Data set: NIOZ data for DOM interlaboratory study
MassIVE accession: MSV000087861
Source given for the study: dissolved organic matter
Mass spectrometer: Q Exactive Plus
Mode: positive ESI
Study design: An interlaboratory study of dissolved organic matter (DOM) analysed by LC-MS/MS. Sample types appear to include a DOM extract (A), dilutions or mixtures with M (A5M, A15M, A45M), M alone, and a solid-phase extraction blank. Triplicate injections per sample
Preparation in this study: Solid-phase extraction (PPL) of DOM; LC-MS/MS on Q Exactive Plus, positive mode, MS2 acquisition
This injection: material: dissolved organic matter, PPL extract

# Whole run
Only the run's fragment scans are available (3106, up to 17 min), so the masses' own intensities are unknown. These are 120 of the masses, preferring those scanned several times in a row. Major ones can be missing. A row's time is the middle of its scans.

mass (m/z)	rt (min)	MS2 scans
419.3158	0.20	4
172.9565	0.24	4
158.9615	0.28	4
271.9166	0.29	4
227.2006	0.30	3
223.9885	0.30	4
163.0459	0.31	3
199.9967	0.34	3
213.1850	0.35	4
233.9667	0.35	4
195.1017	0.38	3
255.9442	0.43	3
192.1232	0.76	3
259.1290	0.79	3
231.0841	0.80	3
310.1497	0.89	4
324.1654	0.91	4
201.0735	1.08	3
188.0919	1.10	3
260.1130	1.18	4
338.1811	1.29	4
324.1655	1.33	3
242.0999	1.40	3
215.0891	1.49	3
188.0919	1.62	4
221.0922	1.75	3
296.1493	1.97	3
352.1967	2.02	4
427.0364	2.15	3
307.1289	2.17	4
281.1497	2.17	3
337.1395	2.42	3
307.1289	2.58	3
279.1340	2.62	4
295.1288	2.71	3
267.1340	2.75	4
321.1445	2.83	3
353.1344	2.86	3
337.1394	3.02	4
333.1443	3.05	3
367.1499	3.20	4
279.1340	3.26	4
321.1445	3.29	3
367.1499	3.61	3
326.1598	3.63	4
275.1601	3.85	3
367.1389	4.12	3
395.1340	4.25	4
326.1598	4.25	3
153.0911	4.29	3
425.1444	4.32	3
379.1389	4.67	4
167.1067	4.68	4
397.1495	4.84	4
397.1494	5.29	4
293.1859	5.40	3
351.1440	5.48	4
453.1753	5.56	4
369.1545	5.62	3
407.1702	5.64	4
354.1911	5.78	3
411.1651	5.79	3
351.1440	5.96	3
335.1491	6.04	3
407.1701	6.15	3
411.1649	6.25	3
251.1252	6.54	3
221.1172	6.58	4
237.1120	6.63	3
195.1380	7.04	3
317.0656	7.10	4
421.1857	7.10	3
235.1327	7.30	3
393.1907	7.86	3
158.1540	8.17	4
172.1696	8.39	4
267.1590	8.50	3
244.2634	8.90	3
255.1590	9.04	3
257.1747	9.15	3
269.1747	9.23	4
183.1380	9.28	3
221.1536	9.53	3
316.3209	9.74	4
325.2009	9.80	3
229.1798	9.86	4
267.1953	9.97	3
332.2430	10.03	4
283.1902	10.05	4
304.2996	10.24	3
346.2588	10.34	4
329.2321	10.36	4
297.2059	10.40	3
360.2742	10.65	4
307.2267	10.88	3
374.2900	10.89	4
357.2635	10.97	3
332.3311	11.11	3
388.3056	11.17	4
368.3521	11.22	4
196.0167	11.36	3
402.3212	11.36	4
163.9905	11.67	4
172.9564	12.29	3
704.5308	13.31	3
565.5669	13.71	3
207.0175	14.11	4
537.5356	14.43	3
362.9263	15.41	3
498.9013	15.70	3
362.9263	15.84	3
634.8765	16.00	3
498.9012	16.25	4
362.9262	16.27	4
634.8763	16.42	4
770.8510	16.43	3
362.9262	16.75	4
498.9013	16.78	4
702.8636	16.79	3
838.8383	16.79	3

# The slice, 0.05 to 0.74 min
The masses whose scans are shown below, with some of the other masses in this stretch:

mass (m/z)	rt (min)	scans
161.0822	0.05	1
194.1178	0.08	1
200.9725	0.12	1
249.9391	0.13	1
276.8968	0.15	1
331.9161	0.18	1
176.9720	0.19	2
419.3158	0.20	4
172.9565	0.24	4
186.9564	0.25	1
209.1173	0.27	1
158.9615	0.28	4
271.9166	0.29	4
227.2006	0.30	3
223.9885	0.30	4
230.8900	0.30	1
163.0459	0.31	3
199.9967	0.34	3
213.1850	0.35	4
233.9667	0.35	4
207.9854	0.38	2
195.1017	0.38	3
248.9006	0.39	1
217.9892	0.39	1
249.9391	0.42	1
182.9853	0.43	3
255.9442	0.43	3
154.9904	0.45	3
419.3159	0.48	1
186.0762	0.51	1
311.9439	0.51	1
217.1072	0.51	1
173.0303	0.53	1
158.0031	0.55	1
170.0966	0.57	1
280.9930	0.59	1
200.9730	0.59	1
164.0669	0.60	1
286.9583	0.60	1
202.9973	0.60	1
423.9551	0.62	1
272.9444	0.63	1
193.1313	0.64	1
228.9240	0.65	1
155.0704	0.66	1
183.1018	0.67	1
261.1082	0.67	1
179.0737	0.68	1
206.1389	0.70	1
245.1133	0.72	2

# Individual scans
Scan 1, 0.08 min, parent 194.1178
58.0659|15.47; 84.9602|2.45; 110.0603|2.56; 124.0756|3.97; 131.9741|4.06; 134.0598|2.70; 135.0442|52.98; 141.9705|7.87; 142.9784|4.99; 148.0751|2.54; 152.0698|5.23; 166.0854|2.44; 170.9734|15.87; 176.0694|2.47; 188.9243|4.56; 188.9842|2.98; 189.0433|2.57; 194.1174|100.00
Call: Ion formula probably C11H16NO2+. This spectrum alone may not be enough to confirm it.
Peak formulas, by exact mass:
  m/z 194.1174 C11H16NO2+ precursor
  m/z 135.0442 C8H7O2+ (C3H9N lost)
  m/z 134.0598 C8H8NO+ (C3H8O lost)
  m/z 124.0756 C7H10NO+ (C4H6O lost)
  m/z 110.0603 C6H8NO+ (C5H8O lost)
  m/z 58.0659 C3H8N+

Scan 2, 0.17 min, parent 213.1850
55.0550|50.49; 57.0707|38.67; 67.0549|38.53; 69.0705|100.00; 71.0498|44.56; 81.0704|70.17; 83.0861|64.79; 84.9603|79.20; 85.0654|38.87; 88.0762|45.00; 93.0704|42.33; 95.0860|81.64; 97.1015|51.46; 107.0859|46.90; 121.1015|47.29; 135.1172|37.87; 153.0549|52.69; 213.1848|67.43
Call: Ion C13H25O2+, likely [M+H]+ of C13H24O2; structure open.
Peak formulas, by exact mass:
  m/z 213.1848 C13H25O2+ precursor
  m/z 135.1172 C10H15+
  m/z 107.0859 C8H11+
  m/z 97.1015 C7H13+
  m/z 95.0860 C7H11+
  m/z 93.0704 C7H9+
  m/z 85.0654 C5H9O+
  m/z 83.0861 C6H11+
  m/z 81.0704 C6H9+
  m/z 71.0498 C4H7O+
  m/z 69.0705 C5H9+
  m/z 67.0549 C5H7+
  m/z 57.0707 C4H9+
  m/z 55.0550 C4H7+

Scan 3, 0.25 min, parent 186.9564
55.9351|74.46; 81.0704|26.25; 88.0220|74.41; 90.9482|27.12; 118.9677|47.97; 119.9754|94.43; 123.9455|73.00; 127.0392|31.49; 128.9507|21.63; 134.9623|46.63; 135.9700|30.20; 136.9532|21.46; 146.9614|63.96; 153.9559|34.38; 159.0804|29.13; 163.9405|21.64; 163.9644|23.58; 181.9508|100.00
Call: Likely inorganic or metal-containing ion.

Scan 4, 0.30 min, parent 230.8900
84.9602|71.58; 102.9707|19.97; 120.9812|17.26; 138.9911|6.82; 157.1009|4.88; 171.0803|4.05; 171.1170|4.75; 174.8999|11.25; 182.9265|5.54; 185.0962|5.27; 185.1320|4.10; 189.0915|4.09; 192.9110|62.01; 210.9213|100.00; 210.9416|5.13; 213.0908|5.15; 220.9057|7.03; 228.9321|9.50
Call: Likely inorganic or metal-containing ion.

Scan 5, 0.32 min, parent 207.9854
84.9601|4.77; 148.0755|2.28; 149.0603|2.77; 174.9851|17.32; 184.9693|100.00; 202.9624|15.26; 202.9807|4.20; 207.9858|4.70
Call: Likely inorganic or metal-containing ion.

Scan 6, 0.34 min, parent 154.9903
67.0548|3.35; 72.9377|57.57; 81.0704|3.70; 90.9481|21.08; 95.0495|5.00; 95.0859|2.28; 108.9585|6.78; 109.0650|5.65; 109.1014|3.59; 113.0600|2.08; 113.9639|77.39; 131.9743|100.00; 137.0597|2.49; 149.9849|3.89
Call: Likely inorganic or metal-containing ion.

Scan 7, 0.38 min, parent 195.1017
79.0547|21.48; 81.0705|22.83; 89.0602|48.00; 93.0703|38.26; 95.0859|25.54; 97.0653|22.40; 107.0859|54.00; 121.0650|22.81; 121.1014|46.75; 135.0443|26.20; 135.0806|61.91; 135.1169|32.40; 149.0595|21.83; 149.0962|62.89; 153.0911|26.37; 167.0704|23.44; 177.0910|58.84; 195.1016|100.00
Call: Ion formula C11H15O3+; adduct and structure open.
Peak formulas, by exact mass:
  m/z 195.1016 C11H15O3+ precursor
  m/z 177.0910 C11H13O2+ (H2O lost)
  m/z 167.0704 C9H11O3+ (C2H4 lost)
  m/z 153.0911 C9H13O2+ (C2H2O lost)
  m/z 149.0962 C10H13O+ (CH2O2 lost)
  m/z 149.0595 C9H9O2+ (C2H6O lost)
  m/z 135.0806 C9H11O+ (C2H4O2 lost)
  m/z 135.0443 C8H7O2+ (C3H8O lost)
  m/z 121.1014 C9H13+ (C2H2O3 lost)
  m/z 121.0650 C8H9O+ (C3H6O2 lost)
  m/z 107.0859 C8H11+ (C3H4O3 lost)
  m/z 97.0653 C6H9O+ (C5H6O2 lost)
  m/z 95.0859 C7H11+
  m/z 93.0703 C7H9+
  m/z 81.0705 C6H9+
  m/z 79.0547 C6H7+

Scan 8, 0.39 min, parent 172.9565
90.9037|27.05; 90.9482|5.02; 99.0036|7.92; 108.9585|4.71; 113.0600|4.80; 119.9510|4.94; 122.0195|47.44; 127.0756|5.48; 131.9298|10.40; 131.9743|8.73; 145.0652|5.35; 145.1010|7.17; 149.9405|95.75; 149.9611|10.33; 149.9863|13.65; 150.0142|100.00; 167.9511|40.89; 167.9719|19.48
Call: Probably not a sample metabolite as such: iron adduct ion, FeC4H6N2Cl+.

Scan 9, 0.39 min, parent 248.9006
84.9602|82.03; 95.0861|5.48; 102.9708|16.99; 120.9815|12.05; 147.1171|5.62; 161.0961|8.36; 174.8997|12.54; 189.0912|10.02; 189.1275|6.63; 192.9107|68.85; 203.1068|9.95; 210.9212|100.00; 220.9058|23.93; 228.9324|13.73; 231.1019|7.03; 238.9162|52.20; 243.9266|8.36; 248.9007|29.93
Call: Likely inorganic or metal-containing ion.

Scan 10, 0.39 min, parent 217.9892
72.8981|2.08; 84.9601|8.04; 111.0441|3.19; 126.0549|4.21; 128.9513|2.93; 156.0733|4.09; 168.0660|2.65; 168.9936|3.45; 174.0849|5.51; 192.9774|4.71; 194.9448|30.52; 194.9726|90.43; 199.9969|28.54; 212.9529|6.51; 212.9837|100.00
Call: Likely inorganic or metal-containing ion.

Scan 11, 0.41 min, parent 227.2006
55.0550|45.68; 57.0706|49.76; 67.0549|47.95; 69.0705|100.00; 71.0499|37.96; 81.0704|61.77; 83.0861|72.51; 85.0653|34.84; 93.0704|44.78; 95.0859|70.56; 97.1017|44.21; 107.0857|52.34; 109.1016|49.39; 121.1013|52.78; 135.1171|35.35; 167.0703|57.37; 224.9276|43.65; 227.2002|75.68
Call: Ion C14H27O2+, likely [M+H]+ of C14H26O2; structure open.
Peak formulas, by exact mass:
  m/z 227.2002 C14H27O2+ precursor
  m/z 121.1013 C9H13+
  m/z 109.1016 C8H13+
  m/z 107.0857 C8H11+
  m/z 97.1017 C7H13+
  m/z 95.0859 C7H11+
  m/z 93.0704 C7H9+
  m/z 85.0653 C5H9O+
  m/z 83.0861 C6H11+
  m/z 81.0704 C6H9+
  m/z 71.0499 C4H7O+
  m/z 69.0705 C5H9+
  m/z 67.0549 C5H7+
  m/z 57.0706 C4H9+
  m/z 55.0550 C4H7+

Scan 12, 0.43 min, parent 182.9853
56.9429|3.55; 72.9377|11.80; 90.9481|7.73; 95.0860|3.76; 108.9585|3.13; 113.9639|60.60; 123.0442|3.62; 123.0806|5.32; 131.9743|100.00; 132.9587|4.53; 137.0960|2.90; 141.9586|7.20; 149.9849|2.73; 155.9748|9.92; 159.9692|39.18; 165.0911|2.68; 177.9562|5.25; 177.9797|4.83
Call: Probably not a sample metabolite as such: iron adduct ion, FeC5H7N2O2+. A better scan would help confirm this.

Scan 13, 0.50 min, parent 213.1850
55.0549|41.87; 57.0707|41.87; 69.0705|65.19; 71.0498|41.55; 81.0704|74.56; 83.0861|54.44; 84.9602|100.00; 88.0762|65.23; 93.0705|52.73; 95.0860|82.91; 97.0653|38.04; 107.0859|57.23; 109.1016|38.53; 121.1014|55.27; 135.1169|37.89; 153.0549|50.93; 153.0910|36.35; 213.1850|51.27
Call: Ion C13H25O2+, likely [M+H]+ of C13H24O2; structure open.
Peak formulas, by exact mass:
  m/z 213.1850 C13H25O2+ precursor
  m/z 135.1169 C10H15+
  m/z 109.1016 C8H13+
  m/z 107.0859 C8H11+
  m/z 97.0653 C6H9O+
  m/z 95.0860 C7H11+
  m/z 93.0705 C7H9+
  m/z 83.0861 C6H11+
  m/z 81.0704 C6H9+
  m/z 71.0498 C4H7O+
  m/z 69.0705 C5H9+
  m/z 57.0707 C4H9+
  m/z 55.0549 C4H7+

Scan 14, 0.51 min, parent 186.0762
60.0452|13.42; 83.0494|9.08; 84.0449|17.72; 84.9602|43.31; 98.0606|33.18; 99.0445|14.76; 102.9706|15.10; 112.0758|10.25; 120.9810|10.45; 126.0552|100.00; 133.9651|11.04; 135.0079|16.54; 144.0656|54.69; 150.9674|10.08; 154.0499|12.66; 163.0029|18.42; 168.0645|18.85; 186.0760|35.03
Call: Ion formula C8H12NO4+; adduct and structure open.
Peak formulas, by exact mass:
  m/z 186.0760 C8H12NO4+ precursor
  m/z 154.0499 C7H8NO3+ (CH4O lost)
  m/z 144.0656 C6H10NO3+ (C2H2O lost)
  m/z 126.0552 C6H8NO2+ (C2H4O2 lost)
  m/z 112.0758 C6H10NO+ (C2H2O3 lost)
  m/z 99.0445 C5H7O2+ (C3H5NO2 lost)
  m/z 98.0606 C5H8NO+ (C3H4O3 lost)
  m/z 84.0449 C4H6NO+
  m/z 83.0494 C5H7O+
  m/z 60.0452 C2H6NO+

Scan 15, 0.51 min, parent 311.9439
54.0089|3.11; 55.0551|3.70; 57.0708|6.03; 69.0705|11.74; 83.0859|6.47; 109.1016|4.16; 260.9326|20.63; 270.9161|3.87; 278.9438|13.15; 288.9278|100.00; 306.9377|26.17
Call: Likely inorganic or metal-containing ion.

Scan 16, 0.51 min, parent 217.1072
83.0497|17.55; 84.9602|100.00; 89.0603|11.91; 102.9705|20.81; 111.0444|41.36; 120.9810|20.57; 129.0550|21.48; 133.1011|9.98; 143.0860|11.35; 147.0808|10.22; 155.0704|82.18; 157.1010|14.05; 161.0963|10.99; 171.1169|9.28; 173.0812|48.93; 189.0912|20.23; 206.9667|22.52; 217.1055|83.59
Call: By mass alone: 173.0812 C8H13O4+, 155.0704 C8H11O3+, 129.0550 C6H9O3+, 111.0444 C6H7O2+, 89.0603 C4H9O2+, 83.0497 C5H7O+.

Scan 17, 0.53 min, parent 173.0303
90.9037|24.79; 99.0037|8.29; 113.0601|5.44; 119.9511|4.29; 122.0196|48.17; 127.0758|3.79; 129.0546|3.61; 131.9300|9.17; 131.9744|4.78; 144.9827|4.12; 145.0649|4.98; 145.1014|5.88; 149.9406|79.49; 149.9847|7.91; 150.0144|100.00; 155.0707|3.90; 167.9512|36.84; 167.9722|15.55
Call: No annotation.

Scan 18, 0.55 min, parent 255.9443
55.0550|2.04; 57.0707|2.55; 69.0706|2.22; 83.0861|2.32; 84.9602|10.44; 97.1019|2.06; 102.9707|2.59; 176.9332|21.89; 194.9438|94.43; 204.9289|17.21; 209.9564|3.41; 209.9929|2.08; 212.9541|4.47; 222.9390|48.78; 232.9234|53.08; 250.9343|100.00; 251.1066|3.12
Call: Likely inorganic or metal-containing ion.

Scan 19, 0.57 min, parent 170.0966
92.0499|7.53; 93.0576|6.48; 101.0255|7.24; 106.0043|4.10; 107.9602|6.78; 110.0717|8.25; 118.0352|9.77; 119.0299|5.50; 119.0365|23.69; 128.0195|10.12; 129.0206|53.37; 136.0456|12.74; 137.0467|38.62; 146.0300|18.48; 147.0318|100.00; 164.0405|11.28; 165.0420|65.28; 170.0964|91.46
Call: By mass alone: 92.0499 C6H6N+.

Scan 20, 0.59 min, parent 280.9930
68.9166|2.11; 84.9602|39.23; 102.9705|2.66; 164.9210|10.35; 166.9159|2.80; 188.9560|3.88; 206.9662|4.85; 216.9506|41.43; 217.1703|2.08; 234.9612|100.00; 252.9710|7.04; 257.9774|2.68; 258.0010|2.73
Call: Likely inorganic or metal-containing ion.

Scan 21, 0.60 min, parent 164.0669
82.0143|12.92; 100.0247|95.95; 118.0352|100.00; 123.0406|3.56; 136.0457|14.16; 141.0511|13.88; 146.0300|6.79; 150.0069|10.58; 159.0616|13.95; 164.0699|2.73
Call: Probably not a sample metabolite as such: magnesium adduct ion, MgC6H10N3O+.

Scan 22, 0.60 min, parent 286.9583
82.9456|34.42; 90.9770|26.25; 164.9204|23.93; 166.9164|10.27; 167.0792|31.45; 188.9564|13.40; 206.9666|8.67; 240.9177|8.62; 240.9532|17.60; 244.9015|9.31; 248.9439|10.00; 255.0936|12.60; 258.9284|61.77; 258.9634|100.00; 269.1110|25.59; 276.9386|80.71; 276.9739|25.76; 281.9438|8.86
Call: Likely inorganic or metal-containing ion.

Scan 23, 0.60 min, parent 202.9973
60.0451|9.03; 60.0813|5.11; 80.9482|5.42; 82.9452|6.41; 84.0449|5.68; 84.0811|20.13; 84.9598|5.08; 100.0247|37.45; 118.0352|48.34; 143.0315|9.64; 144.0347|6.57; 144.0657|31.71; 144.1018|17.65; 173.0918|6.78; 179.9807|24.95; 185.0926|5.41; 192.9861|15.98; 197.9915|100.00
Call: No annotation.

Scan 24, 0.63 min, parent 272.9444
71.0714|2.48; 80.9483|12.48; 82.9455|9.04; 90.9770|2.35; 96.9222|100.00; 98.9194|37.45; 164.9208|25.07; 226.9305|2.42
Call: Likely inorganic or metal-containing ion.

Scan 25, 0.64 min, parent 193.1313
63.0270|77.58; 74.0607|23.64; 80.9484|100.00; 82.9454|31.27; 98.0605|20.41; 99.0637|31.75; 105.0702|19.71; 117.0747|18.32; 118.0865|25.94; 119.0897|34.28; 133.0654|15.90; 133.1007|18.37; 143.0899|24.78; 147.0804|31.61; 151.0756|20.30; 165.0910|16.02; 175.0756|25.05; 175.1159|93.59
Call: By mass alone: 118.0865 C5H12NO2+, 98.0605 C5H8NO+, 74.0607 C3H8NO+.

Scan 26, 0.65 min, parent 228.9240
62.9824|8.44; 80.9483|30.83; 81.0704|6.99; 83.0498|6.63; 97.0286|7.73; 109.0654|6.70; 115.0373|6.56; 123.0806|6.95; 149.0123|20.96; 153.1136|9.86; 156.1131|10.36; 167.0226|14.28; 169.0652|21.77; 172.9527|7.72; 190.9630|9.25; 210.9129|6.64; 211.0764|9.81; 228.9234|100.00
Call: Mass differences fit H2O to 210.9129.

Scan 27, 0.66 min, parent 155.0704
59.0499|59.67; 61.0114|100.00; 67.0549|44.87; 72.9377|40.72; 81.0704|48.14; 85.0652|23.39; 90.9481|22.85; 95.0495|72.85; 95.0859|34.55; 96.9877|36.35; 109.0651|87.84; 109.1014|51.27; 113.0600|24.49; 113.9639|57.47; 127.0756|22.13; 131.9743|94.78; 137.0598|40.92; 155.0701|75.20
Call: Ion C8H11O3+, likely [M+H]+ of C8H10O3; structure open.
Peak formulas, by exact mass:
  m/z 155.0701 C8H11O3+ precursor
  m/z 137.0598 C8H9O2+ (H2O lost)
  m/z 127.0756 C7H11O2+ (CO lost)
  m/z 113.0600 C6H9O2+ (C2H2O lost)
  m/z 109.0651 C7H9O+ (CH2O2 lost)
  m/z 95.0495 C6H7O+ (C2H4O2 lost)
  m/z 85.0652 C5H9O+ (C3H2O2 lost)
  m/z 81.0704 C6H9+ (C2H2O3 lost)
  m/z 67.0549 C5H7+ (C3H4O3 lost)
  m/z 59.0499 C3H7O+ (C5H4O2 lost)

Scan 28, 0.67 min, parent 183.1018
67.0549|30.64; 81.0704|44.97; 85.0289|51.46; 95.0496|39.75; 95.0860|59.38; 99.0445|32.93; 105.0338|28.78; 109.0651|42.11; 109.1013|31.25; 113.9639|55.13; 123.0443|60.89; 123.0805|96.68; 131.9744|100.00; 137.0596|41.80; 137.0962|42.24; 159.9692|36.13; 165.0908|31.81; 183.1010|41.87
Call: Ion C10H15O3+, likely [M+H]+ of C10H14O3; structure open.
Peak formulas, by exact mass:
  m/z 183.1010 C10H15O3+ precursor
  m/z 165.0908 C10H13O2+ (H2O lost)
  m/z 137.0962 C9H13O+ (CH2O2 lost)
  m/z 137.0596 C8H9O2+ (C2H6O lost)
  m/z 123.0805 C8H11O+ (C2H4O2 lost)
  m/z 123.0443 C7H7O2+ (C3H8O lost)
  m/z 109.1013 C8H13+ (C2H2O3 lost)
  m/z 109.0651 C7H9O+ (C3H6O2 lost)
  m/z 105.0338 C7H5O+
  m/z 99.0445 C5H7O2+ (C5H8O lost)
  m/z 95.0860 C7H11+ (C3H4O3 lost)
  m/z 95.0496 C6H7O+ (C4H8O2 lost)
  m/z 85.0289 C4H5O2+ (C6H10O lost)
  m/z 81.0704 C6H9+
  m/z 67.0549 C5H7+

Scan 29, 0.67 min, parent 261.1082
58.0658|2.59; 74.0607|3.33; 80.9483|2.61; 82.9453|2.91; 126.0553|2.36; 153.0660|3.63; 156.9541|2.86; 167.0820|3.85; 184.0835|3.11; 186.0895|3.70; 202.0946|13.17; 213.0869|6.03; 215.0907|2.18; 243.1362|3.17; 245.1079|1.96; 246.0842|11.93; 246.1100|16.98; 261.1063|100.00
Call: By mass alone: 167.0820 C8H11N2O2+, 153.0660 C7H9N2O2+, 126.0553 C6H8NO2+, 74.0607 C3H8NO+.

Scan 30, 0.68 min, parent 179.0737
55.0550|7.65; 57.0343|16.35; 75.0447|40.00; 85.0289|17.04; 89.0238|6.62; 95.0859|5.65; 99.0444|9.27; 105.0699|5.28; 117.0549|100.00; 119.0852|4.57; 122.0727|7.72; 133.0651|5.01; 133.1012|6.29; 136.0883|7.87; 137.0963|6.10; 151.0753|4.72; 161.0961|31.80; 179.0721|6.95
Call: Ion formula C7H15O3S+; adduct and structure open.
Peak formulas, by exact mass:
  m/z 179.0721 C7H15O3S+ precursor
  m/z 117.0549 C5H9O3+ (C2H6S lost)
  m/z 99.0444 C5H7O2+
  m/z 95.0859 C7H11+
  m/z 89.0238 C3H5O3+ (C4H10S lost)
  m/z 85.0289 C4H5O2+
  m/z 75.0447 C3H7O2+
  m/z 57.0343 C3H5O+
  m/z 55.0550 C4H7+

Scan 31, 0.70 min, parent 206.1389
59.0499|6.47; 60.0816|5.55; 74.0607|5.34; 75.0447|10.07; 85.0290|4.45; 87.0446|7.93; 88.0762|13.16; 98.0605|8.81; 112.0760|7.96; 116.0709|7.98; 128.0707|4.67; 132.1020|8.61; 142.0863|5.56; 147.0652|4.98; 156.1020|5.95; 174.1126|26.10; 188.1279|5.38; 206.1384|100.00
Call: Ion formula C9H20NO4+; adduct and structure open.
Peak formulas, by exact mass:
  m/z 206.1384 C9H20NO4+ precursor
  m/z 188.1279 C9H18NO3+ (H2O lost)
  m/z 174.1126 C8H16NO3+ (CH4O lost)
  m/z 156.1020 C8H14NO2+
  m/z 147.0652 C6H11O4+ (C3H9N lost)
  m/z 142.0863 C7H12NO2+
  m/z 132.1020 C6H14NO2+ (C3H6O2 lost)
  m/z 128.0707 C6H10NO2+
  m/z 116.0709 C5H10NO2+ (C4H10O2 lost)
  m/z 112.0760 C6H10NO+
  m/z 98.0605 C5H8NO+
  m/z 88.0762 C4H10NO+
  m/z 87.0446 C4H7O2+
  m/z 85.0290 C4H5O2+
  m/z 75.0447 C3H7O2+
  m/z 74.0607 C3H8NO+
  m/z 60.0816 C3H10N+
  m/z 59.0499 C3H7O+

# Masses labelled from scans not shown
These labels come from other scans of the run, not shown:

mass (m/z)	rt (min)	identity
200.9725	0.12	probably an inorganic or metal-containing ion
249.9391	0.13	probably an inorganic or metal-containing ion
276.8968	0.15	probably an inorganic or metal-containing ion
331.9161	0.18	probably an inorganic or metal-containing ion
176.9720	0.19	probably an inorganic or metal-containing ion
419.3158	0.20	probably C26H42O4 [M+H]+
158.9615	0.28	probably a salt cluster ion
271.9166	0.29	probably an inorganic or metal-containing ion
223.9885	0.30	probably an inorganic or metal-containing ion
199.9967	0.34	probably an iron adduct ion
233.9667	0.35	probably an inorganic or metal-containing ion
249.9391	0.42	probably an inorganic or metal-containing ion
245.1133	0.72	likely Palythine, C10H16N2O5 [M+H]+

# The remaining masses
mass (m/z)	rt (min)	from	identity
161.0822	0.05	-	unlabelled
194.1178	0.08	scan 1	tentatively C11H16NO2+
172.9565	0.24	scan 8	probably an iron adduct ion
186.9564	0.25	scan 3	probably an inorganic or metal-containing ion
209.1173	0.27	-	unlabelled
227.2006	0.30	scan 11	probably C14H26O2 [M+H]+
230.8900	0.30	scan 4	probably an inorganic or metal-containing ion
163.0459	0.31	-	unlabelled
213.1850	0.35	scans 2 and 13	probably C13H24O2 [M+H]+
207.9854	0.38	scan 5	probably an inorganic or metal-containing ion
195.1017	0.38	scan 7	C11H15O3+
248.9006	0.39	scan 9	probably an inorganic or metal-containing ion
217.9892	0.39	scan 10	probably an inorganic or metal-containing ion
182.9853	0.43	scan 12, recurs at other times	probably an iron adduct ion (perhaps background, or a peak's tail)
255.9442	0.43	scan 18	probably an inorganic or metal-containing ion
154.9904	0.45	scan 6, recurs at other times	probably an inorganic or metal-containing ion (perhaps background, or a peak's tail)
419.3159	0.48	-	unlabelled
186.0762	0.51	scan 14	C8H12NO4+
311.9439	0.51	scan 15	probably an inorganic or metal-containing ion
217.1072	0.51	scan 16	unlabelled
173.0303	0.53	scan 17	unlabelled
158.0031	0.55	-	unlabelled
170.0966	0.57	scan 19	unlabelled
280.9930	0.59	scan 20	probably an inorganic or metal-containing ion
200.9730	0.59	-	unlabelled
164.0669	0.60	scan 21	probably a magnesium adduct ion
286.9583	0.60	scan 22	probably an inorganic or metal-containing ion
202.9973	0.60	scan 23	unlabelled
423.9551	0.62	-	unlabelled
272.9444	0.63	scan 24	probably an inorganic or metal-containing ion
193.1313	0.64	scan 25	unlabelled
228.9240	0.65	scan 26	unlabelled
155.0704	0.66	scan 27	probably C8H10O3 [M+H]+
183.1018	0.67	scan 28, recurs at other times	probably C10H14O3 [M+H]+ (perhaps background, or a peak's tail)
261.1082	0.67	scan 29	unlabelled
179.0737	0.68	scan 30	C7H15O3S+
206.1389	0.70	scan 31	C9H20NO4+